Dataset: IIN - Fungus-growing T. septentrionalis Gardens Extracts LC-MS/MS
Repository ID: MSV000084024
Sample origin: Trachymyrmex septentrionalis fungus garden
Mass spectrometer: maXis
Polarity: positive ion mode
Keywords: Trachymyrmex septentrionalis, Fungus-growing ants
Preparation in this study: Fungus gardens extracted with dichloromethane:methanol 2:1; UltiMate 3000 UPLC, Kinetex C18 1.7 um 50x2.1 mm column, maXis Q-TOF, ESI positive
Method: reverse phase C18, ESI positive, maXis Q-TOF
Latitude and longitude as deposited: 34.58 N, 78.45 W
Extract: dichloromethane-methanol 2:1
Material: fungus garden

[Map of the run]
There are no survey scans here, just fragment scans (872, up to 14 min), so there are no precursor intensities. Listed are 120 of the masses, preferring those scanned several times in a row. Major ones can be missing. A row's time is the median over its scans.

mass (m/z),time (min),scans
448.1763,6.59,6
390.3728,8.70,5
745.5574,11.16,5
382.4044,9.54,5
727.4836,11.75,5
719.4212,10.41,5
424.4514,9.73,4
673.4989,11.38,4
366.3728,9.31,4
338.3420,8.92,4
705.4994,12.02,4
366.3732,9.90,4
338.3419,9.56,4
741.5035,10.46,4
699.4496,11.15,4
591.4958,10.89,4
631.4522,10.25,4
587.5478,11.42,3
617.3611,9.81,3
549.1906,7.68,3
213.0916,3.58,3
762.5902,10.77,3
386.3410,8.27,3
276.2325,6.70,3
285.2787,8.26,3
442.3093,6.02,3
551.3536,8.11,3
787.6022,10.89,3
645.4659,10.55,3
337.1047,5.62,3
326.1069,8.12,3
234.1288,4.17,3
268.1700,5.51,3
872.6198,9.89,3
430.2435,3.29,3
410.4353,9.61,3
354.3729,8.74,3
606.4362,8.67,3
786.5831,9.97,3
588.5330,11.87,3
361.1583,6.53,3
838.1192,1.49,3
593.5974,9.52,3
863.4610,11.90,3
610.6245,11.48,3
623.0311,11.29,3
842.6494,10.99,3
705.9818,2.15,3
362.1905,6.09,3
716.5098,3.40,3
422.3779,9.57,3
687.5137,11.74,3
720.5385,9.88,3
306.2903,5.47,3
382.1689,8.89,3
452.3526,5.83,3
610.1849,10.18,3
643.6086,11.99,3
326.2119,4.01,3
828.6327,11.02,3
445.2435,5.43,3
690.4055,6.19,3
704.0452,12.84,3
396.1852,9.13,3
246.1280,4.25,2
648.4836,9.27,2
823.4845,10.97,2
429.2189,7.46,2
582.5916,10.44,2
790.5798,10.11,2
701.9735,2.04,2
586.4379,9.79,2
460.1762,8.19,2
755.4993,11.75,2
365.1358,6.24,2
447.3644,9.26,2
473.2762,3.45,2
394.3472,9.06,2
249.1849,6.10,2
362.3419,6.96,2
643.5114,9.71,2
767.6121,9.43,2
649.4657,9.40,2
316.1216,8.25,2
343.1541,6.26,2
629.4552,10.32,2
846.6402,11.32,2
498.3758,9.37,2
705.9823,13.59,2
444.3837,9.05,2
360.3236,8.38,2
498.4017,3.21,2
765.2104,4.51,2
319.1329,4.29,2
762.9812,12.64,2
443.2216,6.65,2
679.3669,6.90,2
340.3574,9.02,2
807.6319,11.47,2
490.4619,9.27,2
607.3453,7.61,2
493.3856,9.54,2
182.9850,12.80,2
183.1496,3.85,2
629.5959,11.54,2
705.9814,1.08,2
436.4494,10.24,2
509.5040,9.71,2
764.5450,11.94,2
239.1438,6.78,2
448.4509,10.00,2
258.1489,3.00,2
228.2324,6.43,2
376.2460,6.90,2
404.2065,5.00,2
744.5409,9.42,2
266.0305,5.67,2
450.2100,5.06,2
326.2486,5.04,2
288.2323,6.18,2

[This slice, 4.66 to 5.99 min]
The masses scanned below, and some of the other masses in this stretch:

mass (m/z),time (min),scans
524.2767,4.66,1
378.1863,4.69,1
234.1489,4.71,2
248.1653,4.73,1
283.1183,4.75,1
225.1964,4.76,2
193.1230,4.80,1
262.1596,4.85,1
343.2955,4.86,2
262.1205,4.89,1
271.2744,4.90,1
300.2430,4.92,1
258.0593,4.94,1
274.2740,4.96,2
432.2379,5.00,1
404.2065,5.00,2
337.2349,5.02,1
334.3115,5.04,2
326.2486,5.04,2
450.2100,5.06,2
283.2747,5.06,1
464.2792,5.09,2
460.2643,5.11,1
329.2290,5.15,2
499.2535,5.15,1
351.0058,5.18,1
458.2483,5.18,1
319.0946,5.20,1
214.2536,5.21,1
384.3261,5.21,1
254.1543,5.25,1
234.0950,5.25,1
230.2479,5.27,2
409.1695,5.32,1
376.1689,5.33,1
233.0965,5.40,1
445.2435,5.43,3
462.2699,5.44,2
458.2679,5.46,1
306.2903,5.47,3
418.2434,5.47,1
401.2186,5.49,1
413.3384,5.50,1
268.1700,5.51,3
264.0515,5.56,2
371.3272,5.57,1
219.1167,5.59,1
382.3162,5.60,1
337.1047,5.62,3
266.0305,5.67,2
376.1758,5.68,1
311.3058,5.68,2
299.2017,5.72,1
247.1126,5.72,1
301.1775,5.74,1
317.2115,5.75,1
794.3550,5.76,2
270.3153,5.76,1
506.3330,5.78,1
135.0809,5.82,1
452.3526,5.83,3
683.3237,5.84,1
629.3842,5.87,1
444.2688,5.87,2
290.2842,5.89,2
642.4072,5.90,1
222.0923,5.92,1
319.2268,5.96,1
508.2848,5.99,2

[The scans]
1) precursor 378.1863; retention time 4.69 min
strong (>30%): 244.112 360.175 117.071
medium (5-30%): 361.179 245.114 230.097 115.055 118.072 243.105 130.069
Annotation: Precursor loses H2O to 360.175. By mass alone: 117.071 C9H9+, 115.055 C9H7+.

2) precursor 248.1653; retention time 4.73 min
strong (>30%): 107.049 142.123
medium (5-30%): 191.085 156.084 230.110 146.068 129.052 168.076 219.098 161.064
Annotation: Ion formula probably C15H22NO2+. (p = 0.59).
Peaks:
- 142.123 = C8H16NO+
- 107.049 = C7H7O+

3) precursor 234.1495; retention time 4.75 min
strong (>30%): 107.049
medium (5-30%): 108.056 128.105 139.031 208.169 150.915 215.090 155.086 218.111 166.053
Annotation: Ion formula probably C14H20NO2+. (p = 0.69).
Peaks:
- 155.086 = C12H11+
- 107.049 = C7H7O+

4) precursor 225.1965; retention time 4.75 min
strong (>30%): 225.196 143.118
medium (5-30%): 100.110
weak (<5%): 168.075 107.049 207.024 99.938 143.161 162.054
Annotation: [M+H]+ of C13H24N2O; best candidate, uncertain: Dicyclohexylurea, O=C(NC1CCCCC1)NC1CCCCC1. A better scan would help confirm this. (p = 0.60).
Chance of each structure for C13H24N2O [M+H]+:
- Dicyclohexylurea, O=C(NC1CCCCC1)NC1CCCCC1 (60%)
- something else (40%)
Peaks:
- 225.196 = C13H25N2O+ precursor
- 143.118 = C7H15N2O+ (loss of C6H10)
- 107.049 = C7H7O+

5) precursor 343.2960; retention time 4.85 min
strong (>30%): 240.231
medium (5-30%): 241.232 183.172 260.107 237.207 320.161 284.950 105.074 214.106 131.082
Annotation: The ion is C19H39N2O3+. (p = 0.97). Class: Carboxylic acids and derivatives.
Peaks:
- 240.231 = C15H30NO+
- 131.082 = C5H11N2O2+

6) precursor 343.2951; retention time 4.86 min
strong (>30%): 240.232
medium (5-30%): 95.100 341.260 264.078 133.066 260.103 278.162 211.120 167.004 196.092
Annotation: Ion formula probably C19H39N2O3+. Much of the strong signal is not assigned to this ion.

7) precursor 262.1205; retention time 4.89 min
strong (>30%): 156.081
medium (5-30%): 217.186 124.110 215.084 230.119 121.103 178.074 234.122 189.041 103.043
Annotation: Ranked ion formulas (unconfirmed): C11H21NO4P+, score 0.26. Precursor loses C2H8NO4P to 121.103. By mass alone: 156.081 C11H10N+.

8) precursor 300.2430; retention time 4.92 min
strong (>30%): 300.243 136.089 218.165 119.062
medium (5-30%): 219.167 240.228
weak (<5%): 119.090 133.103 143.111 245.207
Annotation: Ion formula probably C19H30N3+.

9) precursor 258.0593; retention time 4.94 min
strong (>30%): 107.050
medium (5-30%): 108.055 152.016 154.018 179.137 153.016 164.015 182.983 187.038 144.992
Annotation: C14H12NO2S+; most likely C14H11NO2S as [M+H]+. No structure assigned. A better scan would help confirm this. (p = 0.89).
Chance of each structure for C14H11NO2S [M+H]+:
- O=c1sc2ccccc2n1Cc1ccc(O)cc1 (in silico) (13%)
- something else (87%)
Peaks:
- 164.015 = C8H6NOS+ (loss of C6H6O)
- 152.016 = C7H6NOS+
- 107.050 = C7H7O+

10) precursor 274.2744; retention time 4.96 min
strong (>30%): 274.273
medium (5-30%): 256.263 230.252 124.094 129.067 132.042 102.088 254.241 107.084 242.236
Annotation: Ion formula probably C16H36NO2+.

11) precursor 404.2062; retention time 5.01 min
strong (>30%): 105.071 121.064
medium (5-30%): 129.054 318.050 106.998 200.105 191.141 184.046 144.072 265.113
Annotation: Ion formula probably C22H30NO6+. (p = 0.54).
Peaks:
- 129.054 = C6H9O3+
- 121.064 = C8H9O+
- 106.998 = C2H3O5+
- 105.071 = C8H9+

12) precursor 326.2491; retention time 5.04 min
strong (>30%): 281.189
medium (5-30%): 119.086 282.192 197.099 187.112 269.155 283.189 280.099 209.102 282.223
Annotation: Ion formula probably C22H32NO+. (p = 0.66).
Peaks:
- 282.223 = C20H28N+ (loss of C2H4O)
- 281.189 = C20H25O+ (loss of C2H7N)
- 187.112 = C13H15O+
- 119.086 = C9H11+

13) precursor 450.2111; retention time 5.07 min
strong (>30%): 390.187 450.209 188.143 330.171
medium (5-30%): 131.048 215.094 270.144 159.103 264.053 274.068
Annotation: No annotation.

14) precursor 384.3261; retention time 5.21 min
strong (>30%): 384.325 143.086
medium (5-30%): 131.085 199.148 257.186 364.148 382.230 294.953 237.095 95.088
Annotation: Ranked ion formulas (unconfirmed): C26H42NO+, score 0.13. By mass alone: 143.086 C11H11+.

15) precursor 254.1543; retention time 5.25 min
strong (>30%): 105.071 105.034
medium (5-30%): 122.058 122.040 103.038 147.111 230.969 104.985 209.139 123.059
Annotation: The ion is C17H20NO+. (p = 0.92). Class: Benzene and substituted derivatives.
Peaks:
- 105.071 = C8H9+
- 105.034 = C7H5O+

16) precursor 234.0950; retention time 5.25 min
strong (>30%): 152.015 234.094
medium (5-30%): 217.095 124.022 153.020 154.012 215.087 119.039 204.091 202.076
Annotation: Ranked ion formulas (unconfirmed): C13H16NOS+, score 0.22.

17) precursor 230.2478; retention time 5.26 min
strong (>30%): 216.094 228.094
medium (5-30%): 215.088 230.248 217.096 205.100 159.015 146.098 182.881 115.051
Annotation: Ion formula probably C14H32NO+. A better scan would help confirm this. Much of the strong signal is not assigned to this ion.

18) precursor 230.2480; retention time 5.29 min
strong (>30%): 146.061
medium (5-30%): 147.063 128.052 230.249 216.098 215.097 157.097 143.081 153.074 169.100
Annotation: Ion formula probably C14H32NO+. Much of the strong signal is not assigned to this ion.

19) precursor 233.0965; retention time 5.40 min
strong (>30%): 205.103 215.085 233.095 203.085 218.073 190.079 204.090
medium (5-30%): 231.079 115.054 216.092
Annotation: The ion is C17H13O+. (p = 1.00).
Peaks:
- 233.095 = C17H13O+ precursor
- 215.085 = C17H11+ (loss of H2O)
- 205.103 = C16H13+ (loss of CO)
- 203.085 = C16H11+ (loss of CH2O)
- 115.054 = C9H7+

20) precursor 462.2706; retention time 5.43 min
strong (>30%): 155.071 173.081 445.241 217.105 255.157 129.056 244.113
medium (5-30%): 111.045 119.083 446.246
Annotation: Ion formula probably C22H40NO9+. (p = 0.65).
Peaks:
- 445.241 = C22H37O9+ (loss of NH3)
- 255.157 = C14H23O4+
- 244.113 = C18H14N+
- 173.081 = C8H13O4+
- 155.071 = C8H11O3+
- 111.045 = C6H7O2+

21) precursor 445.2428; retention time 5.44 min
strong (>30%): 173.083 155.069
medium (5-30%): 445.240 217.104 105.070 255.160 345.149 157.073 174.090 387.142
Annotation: By mass alone: 105.070 C8H9+.

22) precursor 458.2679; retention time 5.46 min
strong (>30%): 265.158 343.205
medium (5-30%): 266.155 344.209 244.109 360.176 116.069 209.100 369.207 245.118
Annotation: Ranked ion formulas (unconfirmed): C30H36NO3+, score 0.56; C22H40N3O5S+, score 0.11. If right, neutral C30H35NO3, [M+H]+. Assuming C30H36NO3+: assigned ions: 360.176 C27H22N+, 343.205 C25H27O+, 266.155 C18H20NO+, 265.158 C19H21O+, 245.118 C15H17O3+, 116.069 C5H10NO2+.

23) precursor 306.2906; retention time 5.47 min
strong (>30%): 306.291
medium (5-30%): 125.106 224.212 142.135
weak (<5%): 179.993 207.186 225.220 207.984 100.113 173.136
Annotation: [M+H]+ of C19H35N3; best candidate, uncertain: 1,2,3-tricyclohexylguanidine, C1CCC(N=C(NC2CCCCC2)NC2CCCCC2)CC1. (p = 0.69).
Chance of each structure for C19H35N3 [M+H]+:
- 1,2,3-tricyclohexylguanidine, C1CCC(N=C(NC2CCCCC2)NC2CCCCC2)CC1 (69%)
- something else (31%)
Peaks:
- 306.291 = C19H36N3+ precursor
- 224.212 = C13H26N3+ (loss of C6H10)
- 207.186 = C13H23N2+ (loss of C6H13N)
- 125.106 = C7H13N2+
- 100.113 = C6H14N+

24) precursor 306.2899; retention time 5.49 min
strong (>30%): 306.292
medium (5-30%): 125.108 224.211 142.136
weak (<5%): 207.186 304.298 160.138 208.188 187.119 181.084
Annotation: [M+H]+ of C19H35N3; best candidate, uncertain: 1,2,3-tricyclohexylguanidine, C1CCC(N=C(NC2CCCCC2)NC2CCCCC2)CC1. (p = 0.51).
Chance of each structure for C19H35N3 [M+H]+:
- 1,2,3-tricyclohexylguanidine, C1CCC(N=C(NC2CCCCC2)NC2CCCCC2)CC1 (51%)
- 1,1,2-tricyclohexylguanidine, NC(=NC1CCCCC1)N(C1CCCCC1)C1CCCCC1 (8%)
- something else (41%)
Peaks:
- 306.292 = C19H36N3+ precursor
- 224.211 = C13H26N3+ (loss of C6H10)
- 207.186 = C13H23N2+ (loss of C6H13N)
- 125.108 = C7H13N2+

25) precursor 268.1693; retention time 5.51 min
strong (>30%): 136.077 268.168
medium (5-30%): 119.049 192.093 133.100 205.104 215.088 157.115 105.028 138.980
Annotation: C18H22NO+; most likely C18H21NO as [M+H]+. No structure assigned. (p = 0.95). Class: Benzene and substituted derivatives.
Peaks:
- 268.168 = C18H22NO+ precursor
- 136.077 = C8H10NO+
- 119.049 = C8H7O+

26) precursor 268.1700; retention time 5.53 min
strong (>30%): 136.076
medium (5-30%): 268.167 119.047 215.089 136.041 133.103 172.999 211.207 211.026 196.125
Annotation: C18H22NO+; most likely C18H21NO as [M+H]+. No structure assigned. (p = 0.79).
Peaks:
- 268.167 = C18H22NO+ precursor
- 136.076 = C8H10NO+

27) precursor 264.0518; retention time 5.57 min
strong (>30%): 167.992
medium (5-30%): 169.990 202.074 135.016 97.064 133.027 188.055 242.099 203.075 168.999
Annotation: Ion formula probably C13H14NOS2+. (p = 0.57).
Chance of each structure for C13H13NOS2 [M+H]+:
- 2-(1,3-benzothiazol-2-ylsulfanyl)cyclohexan-1-one, O=C1CCCCC1Sc1nc2ccccc2s1 (38%)
- something else (62%)
Peaks:
- 167.992 = C7H6NS2+ (loss of C6H8O)
- 97.064 = C6H9O+

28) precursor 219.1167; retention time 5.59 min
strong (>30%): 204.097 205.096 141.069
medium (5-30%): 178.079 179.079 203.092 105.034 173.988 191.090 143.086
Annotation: Ion formula probably C17H15+. The call may need more than this one scan. Much of the strong signal is not assigned to this ion.

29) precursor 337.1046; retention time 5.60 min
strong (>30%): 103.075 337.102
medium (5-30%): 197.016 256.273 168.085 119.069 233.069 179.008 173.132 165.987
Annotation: [M+Na]+ of C18H18O5, probably Diethylene glycol dibenzoate, O=C(OCCOCCOC(=O)c1ccccc1)c1ccccc1. A better scan would help confirm this. (p = 0.82).
Chance of each structure for C18H18O5 [M+Na]+:
- Diethylene glycol dibenzoate, O=C(OCCOCCOC(=O)c1ccccc1)c1ccccc1 (82%)
- something else (18%)
Peaks:
- 337.102 = C18H18NaO5+ precursor
- 119.069 = C5H11O3+
- 103.075 = C5H11O2+

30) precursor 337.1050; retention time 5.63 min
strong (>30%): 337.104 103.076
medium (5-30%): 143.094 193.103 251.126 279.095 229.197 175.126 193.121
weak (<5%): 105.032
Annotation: The ion is C18H18NaO5+. A better scan would help confirm this.

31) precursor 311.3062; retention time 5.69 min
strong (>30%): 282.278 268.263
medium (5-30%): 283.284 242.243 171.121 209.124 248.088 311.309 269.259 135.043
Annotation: C19H39N2O+; most likely C19H38N2O as [M+H]+. No structure assigned. A better scan would help confirm this. (p = 0.77).
Peaks:
- 282.278 = C18H36NO+ (loss of CH3N)
- 269.259 = C16H33N2O+ (loss of C3H6)
- 268.263 = C17H34NO+ (loss of C2H5N)

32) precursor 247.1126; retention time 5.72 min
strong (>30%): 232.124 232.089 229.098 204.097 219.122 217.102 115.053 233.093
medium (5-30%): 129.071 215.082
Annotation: Ion formula probably C18H15O+. Much of the strong signal is not assigned to this ion.

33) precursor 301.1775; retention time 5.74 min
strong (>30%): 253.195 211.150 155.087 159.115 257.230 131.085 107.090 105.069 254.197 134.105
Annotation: Ion formula probably C19H25O3+. Much of the strong signal is not assigned to this ion.

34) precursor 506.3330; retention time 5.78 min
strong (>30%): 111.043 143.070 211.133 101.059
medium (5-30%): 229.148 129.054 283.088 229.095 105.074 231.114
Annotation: Ion formula probably C25H48NO9+. (p = 0.54).
Peaks:
- 211.133 = C12H19O3+
- 143.070 = C7H11O3+
- 129.054 = C6H9O3+
- 111.043 = C6H7O2+
- 101.059 = C5H9O2+

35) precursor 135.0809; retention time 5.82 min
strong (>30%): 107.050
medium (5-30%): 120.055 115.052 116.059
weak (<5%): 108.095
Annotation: C9H11O+; most likely C9H10O as [M+H]+. No structure assigned. (p = 0.89).
Chance of each structure for C9H10O [M+H]+:
- Chavicol, C=CCc1ccc(O)cc1 (25%)
- 2-[(Z)-but-2-enylidene]-3-methylidenefuran, C=c1ccoc1=CC=CC (12%)
- anol, CC=Cc1ccc(O)cc1 (12%)
- something else (51%)
Peaks:
- 107.050 = C7H7O+ (loss of C2H4)

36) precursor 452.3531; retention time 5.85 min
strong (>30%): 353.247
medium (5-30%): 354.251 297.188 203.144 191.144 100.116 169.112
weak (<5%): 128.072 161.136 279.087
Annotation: Ion formula probably C30H46NO2+. A better scan would help confirm this. (p = 0.78).
Peaks:
- 353.247 = C24H33O2+ (loss of C6H13N)
- 203.144 = C14H19O+
- 191.144 = C13H19O+
- 128.072 = C6H10NO2+

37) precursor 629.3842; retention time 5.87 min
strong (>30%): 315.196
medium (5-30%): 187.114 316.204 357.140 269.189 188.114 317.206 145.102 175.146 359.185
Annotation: Ion formula probably C40H53O6+. Another ion of the same compound would help confirm this. (p = 0.52).
Peaks:
- 359.185 = C21H27O5+
- 315.196 = C20H27O3+
- 269.189 = C19H25O+
- 145.102 = C11H13+

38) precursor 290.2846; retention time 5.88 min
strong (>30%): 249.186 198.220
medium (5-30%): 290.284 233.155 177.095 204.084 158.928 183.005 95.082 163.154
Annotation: Ion formula probably C20H36N+. A better scan would help confirm this. Much of the strong signal is not assigned to this ion.

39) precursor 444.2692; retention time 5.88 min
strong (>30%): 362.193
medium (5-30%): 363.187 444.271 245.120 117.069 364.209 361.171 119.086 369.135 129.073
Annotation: By mass alone: 119.086 C9H11+.

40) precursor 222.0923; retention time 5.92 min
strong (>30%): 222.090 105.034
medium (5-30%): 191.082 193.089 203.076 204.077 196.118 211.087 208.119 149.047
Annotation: No annotation.

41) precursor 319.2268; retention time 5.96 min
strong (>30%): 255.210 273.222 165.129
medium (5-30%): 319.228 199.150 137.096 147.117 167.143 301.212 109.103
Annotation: The ion is C20H31O3+. (p = 1.00).
Chance of each structure:
- Isosteviol, CC12CCC3C(CCC4C(C)(C(=O)O)CCCC34C)(CC1=O)C2 as [M+H]+ (5%)
- CC12CCC3C(CCC4CC(OC=O)CCC43C)C1CCC2=O as [M+H]+ (3%)
- C=C1CCC2C(C)(C(=O)O)CCCC2(C)C1CCC(=CCO)CO as [M+H-H2O]+ (3%)
- something else (89%)
Peaks:
- 319.228 = C20H31O3+ precursor
- 273.222 = C19H29O+ (loss of CH2O2)
- 255.210 = C19H27+ (loss of CH2O2 + H2O)
- 199.150 = C15H19+
- 167.143 = C11H19O+
- 147.117 = C11H15+
- 137.096 = C9H13O+

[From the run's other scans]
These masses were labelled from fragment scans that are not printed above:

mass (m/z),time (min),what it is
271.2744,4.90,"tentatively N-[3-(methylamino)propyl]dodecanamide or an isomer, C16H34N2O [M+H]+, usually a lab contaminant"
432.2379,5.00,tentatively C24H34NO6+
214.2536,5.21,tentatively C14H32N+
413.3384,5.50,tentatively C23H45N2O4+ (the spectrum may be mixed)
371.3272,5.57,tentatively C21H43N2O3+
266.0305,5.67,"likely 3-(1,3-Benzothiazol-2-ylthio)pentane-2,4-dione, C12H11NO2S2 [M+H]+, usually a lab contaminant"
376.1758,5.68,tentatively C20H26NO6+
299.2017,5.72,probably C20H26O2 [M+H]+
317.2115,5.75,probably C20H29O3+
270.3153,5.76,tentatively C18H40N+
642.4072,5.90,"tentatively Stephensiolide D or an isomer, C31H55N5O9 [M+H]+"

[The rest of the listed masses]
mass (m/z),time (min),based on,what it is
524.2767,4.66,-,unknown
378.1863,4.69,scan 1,unknown
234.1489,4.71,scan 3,tentatively C14H20NO2+
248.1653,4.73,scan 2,tentatively C15H22NO2+
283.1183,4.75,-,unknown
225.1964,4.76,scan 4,"tentatively Dicyclohexylurea, C13H24N2O [M+H]+, usually a lab contaminant"
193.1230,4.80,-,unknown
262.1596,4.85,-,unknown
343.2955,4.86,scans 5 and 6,C19H39N2O3+
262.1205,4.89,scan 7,unknown
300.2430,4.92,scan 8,tentatively C19H30N3+
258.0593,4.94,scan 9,probably C14H11NO2S [M+H]+
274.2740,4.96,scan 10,tentatively C16H36NO2+
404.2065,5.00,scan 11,tentatively C22H30NO6+
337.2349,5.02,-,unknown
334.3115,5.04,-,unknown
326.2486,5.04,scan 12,tentatively C22H32NO+
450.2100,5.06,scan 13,unknown
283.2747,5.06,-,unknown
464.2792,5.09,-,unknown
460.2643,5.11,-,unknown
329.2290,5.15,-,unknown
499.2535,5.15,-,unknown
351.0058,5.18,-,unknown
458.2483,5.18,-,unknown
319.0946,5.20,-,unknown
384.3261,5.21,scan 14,unknown
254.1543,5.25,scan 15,C17H20NO+
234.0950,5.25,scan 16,unknown
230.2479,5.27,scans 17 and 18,tentatively C14H32NO+ (the spectrum may be mixed)
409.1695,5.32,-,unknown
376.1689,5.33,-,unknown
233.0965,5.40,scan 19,C17H13O+
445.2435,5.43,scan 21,unknown
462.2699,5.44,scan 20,tentatively C22H40NO9+
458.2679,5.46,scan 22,unknown
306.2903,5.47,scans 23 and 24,"tentatively 1,2,3-tricyclohexylguanidine, C19H35N3 [M+H]+, usually a lab contaminant"
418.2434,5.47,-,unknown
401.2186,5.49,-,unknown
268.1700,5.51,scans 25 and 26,probably C18H21NO [M+H]+
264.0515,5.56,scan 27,tentatively C13H14NOS2+
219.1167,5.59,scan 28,tentatively C17H15+ (the spectrum may be mixed)
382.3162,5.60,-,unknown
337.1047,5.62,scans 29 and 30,"likely Diethylene glycol dibenzoate, C18H18O5 [M+Na]+, usually a lab contaminant"
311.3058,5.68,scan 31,probably C19H38N2O [M+H]+
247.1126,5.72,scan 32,tentatively C18H15O+ (the spectrum may be mixed)
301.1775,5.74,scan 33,tentatively C19H25O3+ (the spectrum may be mixed)
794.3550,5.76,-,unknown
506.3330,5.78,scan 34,tentatively C25H48NO9+
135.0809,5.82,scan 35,probably C9H10O [M+H]+
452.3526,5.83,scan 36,tentatively C30H46NO2+
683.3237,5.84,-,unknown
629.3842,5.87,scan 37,tentatively C40H53O6+
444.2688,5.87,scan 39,unknown
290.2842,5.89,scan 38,tentatively C20H36N+ (the spectrum may be mixed)
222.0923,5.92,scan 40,unknown
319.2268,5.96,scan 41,C20H31O3+
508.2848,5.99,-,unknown